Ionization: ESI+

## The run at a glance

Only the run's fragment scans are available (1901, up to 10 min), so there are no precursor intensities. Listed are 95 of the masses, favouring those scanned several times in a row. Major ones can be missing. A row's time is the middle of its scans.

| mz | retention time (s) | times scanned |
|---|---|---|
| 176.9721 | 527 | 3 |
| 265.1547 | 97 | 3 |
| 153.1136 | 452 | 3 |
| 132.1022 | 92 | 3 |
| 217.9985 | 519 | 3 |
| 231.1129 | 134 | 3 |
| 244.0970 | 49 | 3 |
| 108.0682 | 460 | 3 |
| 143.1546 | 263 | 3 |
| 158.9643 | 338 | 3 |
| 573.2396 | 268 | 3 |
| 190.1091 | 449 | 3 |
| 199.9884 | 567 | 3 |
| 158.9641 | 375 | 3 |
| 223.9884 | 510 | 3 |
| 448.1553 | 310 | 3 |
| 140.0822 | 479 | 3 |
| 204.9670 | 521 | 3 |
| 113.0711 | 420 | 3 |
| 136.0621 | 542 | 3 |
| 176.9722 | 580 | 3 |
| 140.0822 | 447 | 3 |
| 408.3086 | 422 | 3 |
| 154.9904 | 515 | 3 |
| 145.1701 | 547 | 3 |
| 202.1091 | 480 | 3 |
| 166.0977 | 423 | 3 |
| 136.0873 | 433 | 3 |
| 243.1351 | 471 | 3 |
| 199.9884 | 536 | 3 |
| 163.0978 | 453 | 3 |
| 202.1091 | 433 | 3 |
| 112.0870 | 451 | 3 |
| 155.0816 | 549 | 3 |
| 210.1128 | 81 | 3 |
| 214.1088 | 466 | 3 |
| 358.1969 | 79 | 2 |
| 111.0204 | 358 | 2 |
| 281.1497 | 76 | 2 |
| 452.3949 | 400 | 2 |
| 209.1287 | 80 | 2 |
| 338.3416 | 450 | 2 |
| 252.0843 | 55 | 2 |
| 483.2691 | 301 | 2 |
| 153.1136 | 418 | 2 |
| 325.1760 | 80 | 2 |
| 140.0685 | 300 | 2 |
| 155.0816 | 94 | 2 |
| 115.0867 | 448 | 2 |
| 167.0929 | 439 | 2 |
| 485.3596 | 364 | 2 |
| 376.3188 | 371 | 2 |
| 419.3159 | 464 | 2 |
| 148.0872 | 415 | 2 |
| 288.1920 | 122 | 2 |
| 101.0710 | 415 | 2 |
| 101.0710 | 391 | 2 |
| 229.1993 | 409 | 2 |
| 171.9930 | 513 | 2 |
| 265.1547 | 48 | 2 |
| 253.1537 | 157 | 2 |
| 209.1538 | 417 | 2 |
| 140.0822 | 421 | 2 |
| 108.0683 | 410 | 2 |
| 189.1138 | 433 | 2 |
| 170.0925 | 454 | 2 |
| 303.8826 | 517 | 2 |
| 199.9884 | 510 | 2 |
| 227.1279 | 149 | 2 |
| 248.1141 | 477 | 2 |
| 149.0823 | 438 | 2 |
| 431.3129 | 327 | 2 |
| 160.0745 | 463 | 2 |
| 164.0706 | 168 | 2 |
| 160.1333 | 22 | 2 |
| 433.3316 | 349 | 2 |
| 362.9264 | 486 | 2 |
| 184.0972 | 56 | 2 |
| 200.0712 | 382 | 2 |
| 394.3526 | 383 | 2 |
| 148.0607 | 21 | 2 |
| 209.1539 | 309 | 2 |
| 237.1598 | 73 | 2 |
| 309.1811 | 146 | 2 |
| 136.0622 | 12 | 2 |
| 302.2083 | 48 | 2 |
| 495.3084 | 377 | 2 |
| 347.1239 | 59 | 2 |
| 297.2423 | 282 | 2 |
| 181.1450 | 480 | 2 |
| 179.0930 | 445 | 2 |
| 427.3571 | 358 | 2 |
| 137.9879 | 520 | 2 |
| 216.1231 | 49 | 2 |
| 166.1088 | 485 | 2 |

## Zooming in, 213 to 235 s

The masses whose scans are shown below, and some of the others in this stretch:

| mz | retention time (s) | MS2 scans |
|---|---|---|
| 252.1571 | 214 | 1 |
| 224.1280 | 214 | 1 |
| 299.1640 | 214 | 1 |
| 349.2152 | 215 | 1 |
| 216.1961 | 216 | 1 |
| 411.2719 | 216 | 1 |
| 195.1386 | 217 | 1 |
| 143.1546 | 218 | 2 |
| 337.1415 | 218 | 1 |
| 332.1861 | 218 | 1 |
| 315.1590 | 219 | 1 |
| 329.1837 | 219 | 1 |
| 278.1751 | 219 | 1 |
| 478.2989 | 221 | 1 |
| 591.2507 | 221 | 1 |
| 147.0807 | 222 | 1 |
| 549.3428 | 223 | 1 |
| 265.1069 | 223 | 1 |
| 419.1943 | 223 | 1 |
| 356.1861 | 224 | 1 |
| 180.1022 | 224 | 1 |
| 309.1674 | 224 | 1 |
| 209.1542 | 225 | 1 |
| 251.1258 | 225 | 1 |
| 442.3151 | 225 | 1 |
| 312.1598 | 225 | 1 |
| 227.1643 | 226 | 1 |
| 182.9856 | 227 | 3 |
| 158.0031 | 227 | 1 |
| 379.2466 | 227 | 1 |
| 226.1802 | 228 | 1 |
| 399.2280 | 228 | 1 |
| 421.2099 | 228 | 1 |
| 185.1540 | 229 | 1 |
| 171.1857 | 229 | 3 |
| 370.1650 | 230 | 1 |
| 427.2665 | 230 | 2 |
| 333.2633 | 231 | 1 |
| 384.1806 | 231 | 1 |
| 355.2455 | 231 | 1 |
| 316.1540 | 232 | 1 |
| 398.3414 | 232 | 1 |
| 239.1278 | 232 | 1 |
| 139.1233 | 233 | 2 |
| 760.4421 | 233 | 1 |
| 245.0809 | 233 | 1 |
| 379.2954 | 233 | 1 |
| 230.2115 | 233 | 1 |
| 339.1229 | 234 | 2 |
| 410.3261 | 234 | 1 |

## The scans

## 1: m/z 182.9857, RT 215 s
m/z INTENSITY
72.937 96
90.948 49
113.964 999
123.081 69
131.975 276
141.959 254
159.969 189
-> Likely inorganic or metal-containing ion. Confidence 0.80.

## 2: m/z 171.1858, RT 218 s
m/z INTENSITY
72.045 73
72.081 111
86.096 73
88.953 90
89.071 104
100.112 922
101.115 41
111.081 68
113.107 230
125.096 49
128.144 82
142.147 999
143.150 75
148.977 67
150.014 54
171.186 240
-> Likely formula C10H22N2 ([M+H]+, ion C10H23N2+). Confidence 0.87.
Chance of each structure for C10H22N2 [M+H]+: N,N,N',N'-tetraethylethene-1,2-diamine, CCN(C=CN(CC)CC)CC: 15% | not listed: 85%
Annotated peaks: 171.186: C10H23N2+ (precursor) | 128.144: C8H18N+ (C2H5N lost) | 113.107: C6H13N2+ (C4H10 lost) | 100.112: C6H14N+ (C4H9N lost) | 86.096: C5H12N+ (C5H11N lost) | 72.081: C4H10N+ (C6H13N lost)

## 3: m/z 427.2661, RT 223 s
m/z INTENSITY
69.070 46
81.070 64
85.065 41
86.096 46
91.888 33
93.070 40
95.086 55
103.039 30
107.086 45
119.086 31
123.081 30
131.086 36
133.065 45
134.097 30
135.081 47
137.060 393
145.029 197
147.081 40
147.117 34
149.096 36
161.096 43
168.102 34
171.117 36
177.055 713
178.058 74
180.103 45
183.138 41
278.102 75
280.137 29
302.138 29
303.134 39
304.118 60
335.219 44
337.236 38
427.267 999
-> Tentatively the lipid MG 18:1;O3 (C21H40O7, [M+Na]+). This ion alone may not settle the call. Confidence 0.61.
Annotated peaks: 427.267: C21H40NaO7+ (precursor) | 337.236: C18H34NaO4+ (C3H6O3 lost) | 335.219: C18H32NaO4+ (C3H8O3 lost) | 183.138: C11H19O2+ | 177.055: C10H9O3+ | 171.117: C13H15+ | 161.096: C11H13O+ | 149.096: C10H13O+ | 147.117: C11H15+ | 147.081: C10H11O+ | 145.029: C9H5O2+ | 137.060: C8H9O2+ | 135.081: C9H11O+ | 133.065: C9H9O+ | 131.086: C10H11+ | 123.081: C8H11O+ | 119.086: C9H11+ | 107.086: C8H11+ | 103.039: C4H7O3+ | 95.086: C7H11+ | 93.070: C7H9+ | 85.065: C5H9O+ | 81.070: C6H9+ | 69.070: C5H9+

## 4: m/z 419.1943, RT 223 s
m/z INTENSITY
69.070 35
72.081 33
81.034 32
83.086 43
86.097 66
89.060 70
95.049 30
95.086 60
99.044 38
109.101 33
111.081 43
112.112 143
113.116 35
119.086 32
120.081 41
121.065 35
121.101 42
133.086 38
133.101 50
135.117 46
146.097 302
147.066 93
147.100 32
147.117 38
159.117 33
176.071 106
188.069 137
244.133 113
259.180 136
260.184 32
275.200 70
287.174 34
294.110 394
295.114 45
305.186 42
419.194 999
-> Tentative composition C23H28N2NaO4+. This ion alone may not settle the call. Confidence 0.77.
Annotated peaks: 419.194: C23H28N2NaO4+ (precursor) | 305.186: C17H25N2O3+ (C6H3NaO lost) | 294.110: C16H17NNaO3+ (C7H11NO lost) | 287.174: C15H24N2NaO2+ (C8H4O2 lost) | 259.180: C16H23N2O+ (C7H5NaO3 lost) | 244.133: C15H18NO2+ (C8H10NNaO2 lost) | 188.069: C9H11NNaO2+ | 176.071: C10H10NO2+ | 159.117: C12H15+ | 147.117: C11H15+ | 147.066: C6H11O4+ | 146.097: C10H12N+ | 135.117: C10H15+ | 133.101: C10H13+ | 121.101: C9H13+ | 121.065: C8H9O+ | 120.081: C8H10N+ | 119.086: C9H11+ | 112.112: C7H14N+ | 111.081: C7H11O+ | 109.101: C8H13+ | 99.044: C5H7O2+ | 95.086: C7H11+ | 95.049: C6H7O+ | 86.097: C5H12N+ | 83.086: C6H11+ | 81.034: C5H5O+ | 72.081: C4H10N+ | 69.070: C5H9+

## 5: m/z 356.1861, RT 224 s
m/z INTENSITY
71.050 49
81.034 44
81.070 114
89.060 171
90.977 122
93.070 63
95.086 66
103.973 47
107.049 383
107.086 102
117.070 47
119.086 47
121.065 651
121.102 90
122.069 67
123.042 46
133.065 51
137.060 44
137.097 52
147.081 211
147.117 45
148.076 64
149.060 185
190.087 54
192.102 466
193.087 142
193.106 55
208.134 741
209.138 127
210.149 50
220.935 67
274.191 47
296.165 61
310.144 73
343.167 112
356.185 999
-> Ion formula C21H26NO4+; adduct and structure open. Confidence 1.00.
Annotated peaks: 356.185: C21H26NO4+ (precursor) | 310.144: C19H20NO3+ (C2H6O lost) | 296.165: C19H22NO2+ (C2H4O2 lost) | 210.149: C12H20NO2+ (C9H6O2 lost) | 208.134: C12H18NO2+ (C9H8O2 lost) | 193.087: C11H13O3+ (C10H13NO lost) | 192.102: C11H14NO2+ (C10H12O2 lost) | 190.087: C11H12NO2+ (C10H14O2 lost) | 149.060: C9H9O2+ | 148.076: C9H10NO+ | 147.117: C11H15+ | 147.081: C10H11O+ | 137.097: C9H13O+ | 137.060: C8H9O2+ | 133.065: C9H9O+ | 121.102: C9H13+ | 121.065: C8H9O+ | 119.086: C9H11+ | 117.070: C9H9+ | 107.086: C8H11+ | 107.049: C7H7O+ | 95.086: C7H11+ | 93.070: C7H9+ | 81.070: C6H9+ | 81.034: C5H5O+ | 71.050: C4H7O+

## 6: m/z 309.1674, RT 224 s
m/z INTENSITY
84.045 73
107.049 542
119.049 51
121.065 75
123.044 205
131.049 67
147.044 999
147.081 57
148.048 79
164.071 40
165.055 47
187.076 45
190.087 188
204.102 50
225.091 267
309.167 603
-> Ion formula C15H26NaO5+; adduct and structure open. This ion alone may not settle the call. Confidence 0.91.
Annotated peaks: 309.167: C15H26NaO5+ (precursor) | 165.055: C9H9O3+ | 147.081: C10H11O+ | 147.044: C9H7O2+ | 131.049: C9H7O+ | 123.044: C7H7O2+ | 121.065: C8H9O+ | 119.049: C8H7O+ | 107.049: C7H7O+

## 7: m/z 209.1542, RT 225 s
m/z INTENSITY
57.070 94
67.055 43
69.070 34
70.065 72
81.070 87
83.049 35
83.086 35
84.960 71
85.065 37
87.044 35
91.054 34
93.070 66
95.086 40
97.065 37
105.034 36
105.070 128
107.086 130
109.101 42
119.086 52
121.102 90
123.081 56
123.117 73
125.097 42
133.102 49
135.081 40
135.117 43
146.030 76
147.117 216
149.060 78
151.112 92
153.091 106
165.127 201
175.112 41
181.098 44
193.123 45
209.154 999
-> Precursor loses C4H8 to 153.091. Small ions: 165.127 C11H17O+, 153.091 C9H13O2+, 151.112 C10H15O+, 147.117 C11H15+, 135.117 C10H15+, 135.081 C9H11O+, 133.102 C10H13+, 125.097 C8H13O+, 123.117 C9H15+, 123.081 C8H11O+, 121.102 C9H13+, 119.086 C9H11+, 109.101 C8H13+, 107.086 C8H11+, 105.070 C8H9+, 97.065 C6H9O+, 95.086 C7H11+, 93.070 C7H9+, 91.054 C7H7+, 87.044 C4H7O2+, 85.065 C5H9O+, 83.086 C6H11+, 83.049 C5H7O+, 81.070 C6H9+, 69.070 C5H9+, 67.055 C5H7+, 57.070 C4H9+. Possible markers: 91.054 (benzyl or tropylium).

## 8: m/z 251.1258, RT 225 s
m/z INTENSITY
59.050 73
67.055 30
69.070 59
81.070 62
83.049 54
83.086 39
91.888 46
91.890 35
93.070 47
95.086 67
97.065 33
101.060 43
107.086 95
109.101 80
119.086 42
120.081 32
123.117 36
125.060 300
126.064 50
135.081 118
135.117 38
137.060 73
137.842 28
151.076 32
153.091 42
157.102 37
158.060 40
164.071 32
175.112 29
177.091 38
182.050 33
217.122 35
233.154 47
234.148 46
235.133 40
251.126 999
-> Small ions: 135.117 C10H15+, 125.060 C7H9O2+, 123.117 C9H15+, 120.081 C8H10N+, 109.101 C8H13+, 107.086 C8H11+, 101.060 C5H9O2+, 97.065 C6H9O+, 95.086 C7H11+, 93.070 C7H9+, 83.086 C6H11+, 83.049 C5H7O+, 81.070 C6H9+, 69.070 C5H9+, 67.055 C5H7+, 59.050 C3H7O+.

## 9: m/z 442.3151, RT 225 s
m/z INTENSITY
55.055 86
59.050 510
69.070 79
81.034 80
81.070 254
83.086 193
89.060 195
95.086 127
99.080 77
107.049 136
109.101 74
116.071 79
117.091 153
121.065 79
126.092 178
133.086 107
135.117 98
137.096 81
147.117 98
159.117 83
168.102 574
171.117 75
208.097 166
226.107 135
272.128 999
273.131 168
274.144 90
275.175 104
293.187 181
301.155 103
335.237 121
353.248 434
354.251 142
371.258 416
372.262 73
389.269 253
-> Tentative composition C24H44NO6+. This ion alone may not settle the call. Confidence 0.66.
Annotated peaks: 389.269: C24H37O4+ (2 H2O + NH3 lost) | 371.258: C24H35O3+ | 353.248: C24H33O2+ | 226.107: C11H16NO4+ | 208.097: C11H14NO3+ | 171.117: C13H15+ | 168.102: C9H14NO2+ | 159.117: C12H15+ | 147.117: C11H15+ | 137.096: C9H13O+ | 135.117: C10H15+ | 126.092: C7H12NO+ | 121.065: C8H9O+ | 117.091: C6H13O2+ | 116.071: C5H10NO2+ | 109.101: C8H13+ | 107.049: C7H7O+ | 99.080: C6H11O+ | 95.086: C7H11+ | 83.086: C6H11+ | 81.070: C6H9+ | 81.034: C5H5O+ | 69.070: C5H9+ | 59.050: C3H7O+ | 55.055: C4H7+

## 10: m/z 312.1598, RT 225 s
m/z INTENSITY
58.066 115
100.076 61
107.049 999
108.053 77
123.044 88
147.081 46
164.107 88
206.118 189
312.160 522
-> Ion formula C19H22NO3+; adduct and structure open. Confidence 0.98.
Annotated peaks: 312.160: C19H22NO3+ (precursor) | 206.118: C12H16NO2+ (C7H6O lost) | 164.107: C10H14NO+ (C9H8O2 lost) | 147.081: C10H11O+ (C9H11NO2 lost) | 123.044: C7H7O2+ (C12H15NO lost) | 107.049: C7H7O+ | 100.076: C5H10NO+ | 58.066: C3H8N+

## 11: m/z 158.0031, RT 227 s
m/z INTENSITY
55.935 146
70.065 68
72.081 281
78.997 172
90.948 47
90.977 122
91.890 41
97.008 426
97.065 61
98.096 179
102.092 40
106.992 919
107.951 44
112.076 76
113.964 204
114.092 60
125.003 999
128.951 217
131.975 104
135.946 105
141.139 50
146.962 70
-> Unknown.

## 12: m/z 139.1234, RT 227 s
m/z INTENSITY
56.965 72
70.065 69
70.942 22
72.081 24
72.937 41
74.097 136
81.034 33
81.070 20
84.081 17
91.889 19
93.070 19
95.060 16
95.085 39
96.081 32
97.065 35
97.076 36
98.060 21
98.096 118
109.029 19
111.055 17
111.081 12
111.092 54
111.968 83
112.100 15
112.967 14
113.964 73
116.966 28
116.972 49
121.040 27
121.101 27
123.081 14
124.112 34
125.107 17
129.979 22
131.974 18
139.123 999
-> Tentative composition C8H15N2+. The call may need more than this one scan.

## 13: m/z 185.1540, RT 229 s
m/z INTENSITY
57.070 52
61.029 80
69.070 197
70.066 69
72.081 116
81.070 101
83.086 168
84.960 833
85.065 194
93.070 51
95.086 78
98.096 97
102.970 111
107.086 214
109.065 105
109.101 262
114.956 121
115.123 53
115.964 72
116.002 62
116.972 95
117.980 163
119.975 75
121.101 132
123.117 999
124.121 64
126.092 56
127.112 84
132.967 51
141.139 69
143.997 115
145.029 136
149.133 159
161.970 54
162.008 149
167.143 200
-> Likely formula C11H20O2 ([M+H]+, ion C11H21O2+). Confidence 0.92.
Chance of each structure for C11H20O2 [M+H]+: undecane-2,9-dione, CCC(=O)CCCCCCC(C)=O: 10% | CCC(=O)C1(C)CC(O)CC1(C)C: 4% | not listed: 86%
Annotated peaks: 167.143: C11H19O+ (H2O lost) | 149.133: C11H17+ (2 H2O lost) | 127.112: C8H15O+ (C3H6O lost) | 123.117: C9H15+ (C2H6O2 lost) | 121.101: C9H13+ | 109.101: C8H13+ (C3H8O2 lost) | 107.086: C8H11+ | 95.086: C7H11+ (C4H10O2 lost) | 93.070: C7H9+ | 85.065: C5H9O+ (C6H12O lost) | 83.086: C6H11+ (C5H10O2 lost) | 81.070: C6H9+ (C5H12O2 lost) | 69.070: C5H9+ (C6H12O2 lost) | 61.029: C2H5O2+ (C9H16 lost) | 57.070: C4H9+ (C7H12O2 lost)

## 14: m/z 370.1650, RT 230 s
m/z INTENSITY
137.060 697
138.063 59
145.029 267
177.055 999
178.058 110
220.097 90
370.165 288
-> Ion formula C21H24NO5+; adduct and structure open. Confidence 0.99.
Annotated peaks: 370.165: C21H24NO5+ (precursor) | 220.097: C12H14NO3+ (C9H10O2 lost) | 177.055: C10H9O3+ (C11H15NO2 lost) | 145.029: C9H5O2+ | 137.060: C8H9O2+

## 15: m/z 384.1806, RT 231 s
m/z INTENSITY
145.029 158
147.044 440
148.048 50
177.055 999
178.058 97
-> Ion formula C22H26NO5+; adduct and structure open. Confidence 0.92.
Annotated peaks: 177.055: C10H9O3+ | 147.044: C9H7O2+ | 145.029: C9H5O2+

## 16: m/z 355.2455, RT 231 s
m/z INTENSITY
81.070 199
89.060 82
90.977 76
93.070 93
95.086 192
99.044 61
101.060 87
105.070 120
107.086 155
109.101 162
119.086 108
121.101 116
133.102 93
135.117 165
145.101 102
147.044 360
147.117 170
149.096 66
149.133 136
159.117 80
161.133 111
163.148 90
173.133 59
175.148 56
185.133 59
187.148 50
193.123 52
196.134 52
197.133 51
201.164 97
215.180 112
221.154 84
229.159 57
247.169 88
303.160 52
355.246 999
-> Candidate ion formulas, none certain: C18H36NaO5+ 0.14. Small ions: 173.133 C13H17+, 163.148 C12H19+, 161.133 C12H17+, 159.117 C12H15+, 149.133 C11H17+, 149.096 C10H13O+, 147.117 C11H15+, 145.101 C11H13+, 135.117 C10H15+, 133.102 C10H13+, 121.101 C9H13+, 119.086 C9H11+, 109.101 C8H13+, 107.086 C8H11+, 105.070 C8H9+, 101.060 C5H9O2+, 99.044 C5H7O2+, 95.086 C7H11+, 93.070 C7H9+, 89.060 C4H9O2+, 81.070 C6H9+. Possible markers: 89.060 (polyethylene glycol unit).

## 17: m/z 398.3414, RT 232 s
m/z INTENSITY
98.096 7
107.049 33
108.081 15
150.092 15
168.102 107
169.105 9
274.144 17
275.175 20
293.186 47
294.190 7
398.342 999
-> Tentative composition C27H44NO+. This ion alone may not settle the call.

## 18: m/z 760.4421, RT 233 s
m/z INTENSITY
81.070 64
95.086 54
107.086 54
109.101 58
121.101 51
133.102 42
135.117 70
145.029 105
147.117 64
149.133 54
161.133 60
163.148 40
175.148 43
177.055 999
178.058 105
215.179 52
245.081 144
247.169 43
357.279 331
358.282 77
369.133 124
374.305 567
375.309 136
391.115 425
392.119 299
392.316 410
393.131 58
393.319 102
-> Small ions: 161.133 C12H17+, 149.133 C11H17+, 147.117 C11H15+, 135.117 C10H15+, 121.101 C9H13+, 109.101 C8H13+, 107.086 C8H11+, 95.086 C7H11+, 81.070 C6H9+.

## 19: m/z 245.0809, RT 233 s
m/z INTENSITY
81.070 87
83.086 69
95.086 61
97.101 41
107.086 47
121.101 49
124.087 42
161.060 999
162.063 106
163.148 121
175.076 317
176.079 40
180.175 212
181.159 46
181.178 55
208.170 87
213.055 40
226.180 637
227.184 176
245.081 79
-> Ion formula C14H13O4+; adduct and structure open. A better scan would help confirm this. Confidence 0.98.
Chance of each structure: COc1cc(C=CC2CC(O)=CC(=O)O2)ccc1O as [M+H-H2O]+: 8% | COc1ccc(C=Cc2cc(=O)cc(O)o2)cc1 as [M+H]+ (in silico): 3% | not listed: 89%
Annotated peaks: 245.081: C14H13O4+ (precursor) | 213.055: C13H9O3+ (CH4O lost) | 175.076: C11H11O2+ (C3H2O2 lost) | 161.060: C10H9O2+ (C4H4O2 lost) | 81.070: C6H9+ (C8H4O4 lost)

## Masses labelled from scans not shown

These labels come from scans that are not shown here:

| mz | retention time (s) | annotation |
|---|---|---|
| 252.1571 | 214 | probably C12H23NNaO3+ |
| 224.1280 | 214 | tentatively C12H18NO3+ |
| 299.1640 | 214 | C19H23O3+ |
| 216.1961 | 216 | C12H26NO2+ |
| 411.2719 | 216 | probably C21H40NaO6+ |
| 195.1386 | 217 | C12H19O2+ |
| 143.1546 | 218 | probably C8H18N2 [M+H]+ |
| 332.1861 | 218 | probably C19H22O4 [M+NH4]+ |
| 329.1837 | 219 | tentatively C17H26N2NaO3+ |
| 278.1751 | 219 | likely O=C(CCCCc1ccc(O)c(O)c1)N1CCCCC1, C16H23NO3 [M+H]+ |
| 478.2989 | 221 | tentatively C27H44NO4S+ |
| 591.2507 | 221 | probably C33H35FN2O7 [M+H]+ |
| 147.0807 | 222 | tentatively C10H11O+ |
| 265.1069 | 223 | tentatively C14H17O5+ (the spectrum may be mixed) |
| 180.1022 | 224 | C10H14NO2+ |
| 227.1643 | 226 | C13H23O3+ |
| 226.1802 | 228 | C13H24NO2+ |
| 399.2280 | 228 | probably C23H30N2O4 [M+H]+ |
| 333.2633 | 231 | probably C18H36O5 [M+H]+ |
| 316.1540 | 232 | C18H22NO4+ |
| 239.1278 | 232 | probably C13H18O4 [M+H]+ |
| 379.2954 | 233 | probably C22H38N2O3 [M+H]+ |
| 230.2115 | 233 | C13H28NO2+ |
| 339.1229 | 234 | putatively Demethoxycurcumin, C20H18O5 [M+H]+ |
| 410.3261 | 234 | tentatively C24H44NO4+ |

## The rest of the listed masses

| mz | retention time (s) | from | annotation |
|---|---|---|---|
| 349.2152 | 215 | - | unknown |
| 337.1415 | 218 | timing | probably [M+Na]+ of the molecule that gives 332.1861 (C19H22O4) |
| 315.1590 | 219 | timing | probably [M+H]+ of the molecule that gives 332.1861 (C19H22O4) |
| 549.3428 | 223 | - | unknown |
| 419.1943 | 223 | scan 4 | tentatively C23H28N2NaO4+ |
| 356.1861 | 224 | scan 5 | C21H26NO4+ |
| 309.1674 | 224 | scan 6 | probably C15H26NaO5+ |
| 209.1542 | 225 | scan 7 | unknown |
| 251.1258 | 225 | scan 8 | unknown |
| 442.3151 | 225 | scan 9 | tentatively C24H44NO6+ |
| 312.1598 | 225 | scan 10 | C19H22NO3+ |
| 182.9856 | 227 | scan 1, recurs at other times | probably an inorganic or metal-containing ion (perhaps background, or a peak's tail) |
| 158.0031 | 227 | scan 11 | unknown |
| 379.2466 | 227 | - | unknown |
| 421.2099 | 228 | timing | probably [M+Na]+ of the molecule that gives 399.2280 (C23H30N2O4) |
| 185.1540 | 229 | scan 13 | probably C11H20O2 [M+H]+ |
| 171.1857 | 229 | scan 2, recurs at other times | probably C10H22N2 [M+H]+ (perhaps background, or a peak's tail) |
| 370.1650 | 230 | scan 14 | C21H24NO5+ |
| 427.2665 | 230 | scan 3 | tentatively MG 18:1;O3, C21H40O7 [M+Na]+ |
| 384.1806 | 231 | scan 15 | C22H26NO5+ |
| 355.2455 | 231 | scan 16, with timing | probably [M+Na]+ of the molecule that gives 333.2633 (C18H36O5) |
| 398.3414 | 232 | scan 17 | tentatively C27H44NO+ |
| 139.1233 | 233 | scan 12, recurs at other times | tentatively C8H15N2+ (perhaps background, or a peak's tail) |
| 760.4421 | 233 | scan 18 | unknown |
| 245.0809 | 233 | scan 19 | probably C14H13O4+ |

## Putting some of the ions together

- At 218 s, 3 masses probably come from one molecule, C19H22O4: 332.1861 [M+NH4]+, 315.1590 [M+H]+ and 337.1415 [M+Na]+.
- At 228 s, 2 masses probably come from one molecule, C23H30N2O4: 399.2280 [M+H]+ and 421.2099 [M+Na]+.
- At 231 s, 2 masses probably come from one molecule, C18H36O5: 333.2633 [M+H]+ and 355.2455 [M+Na]+.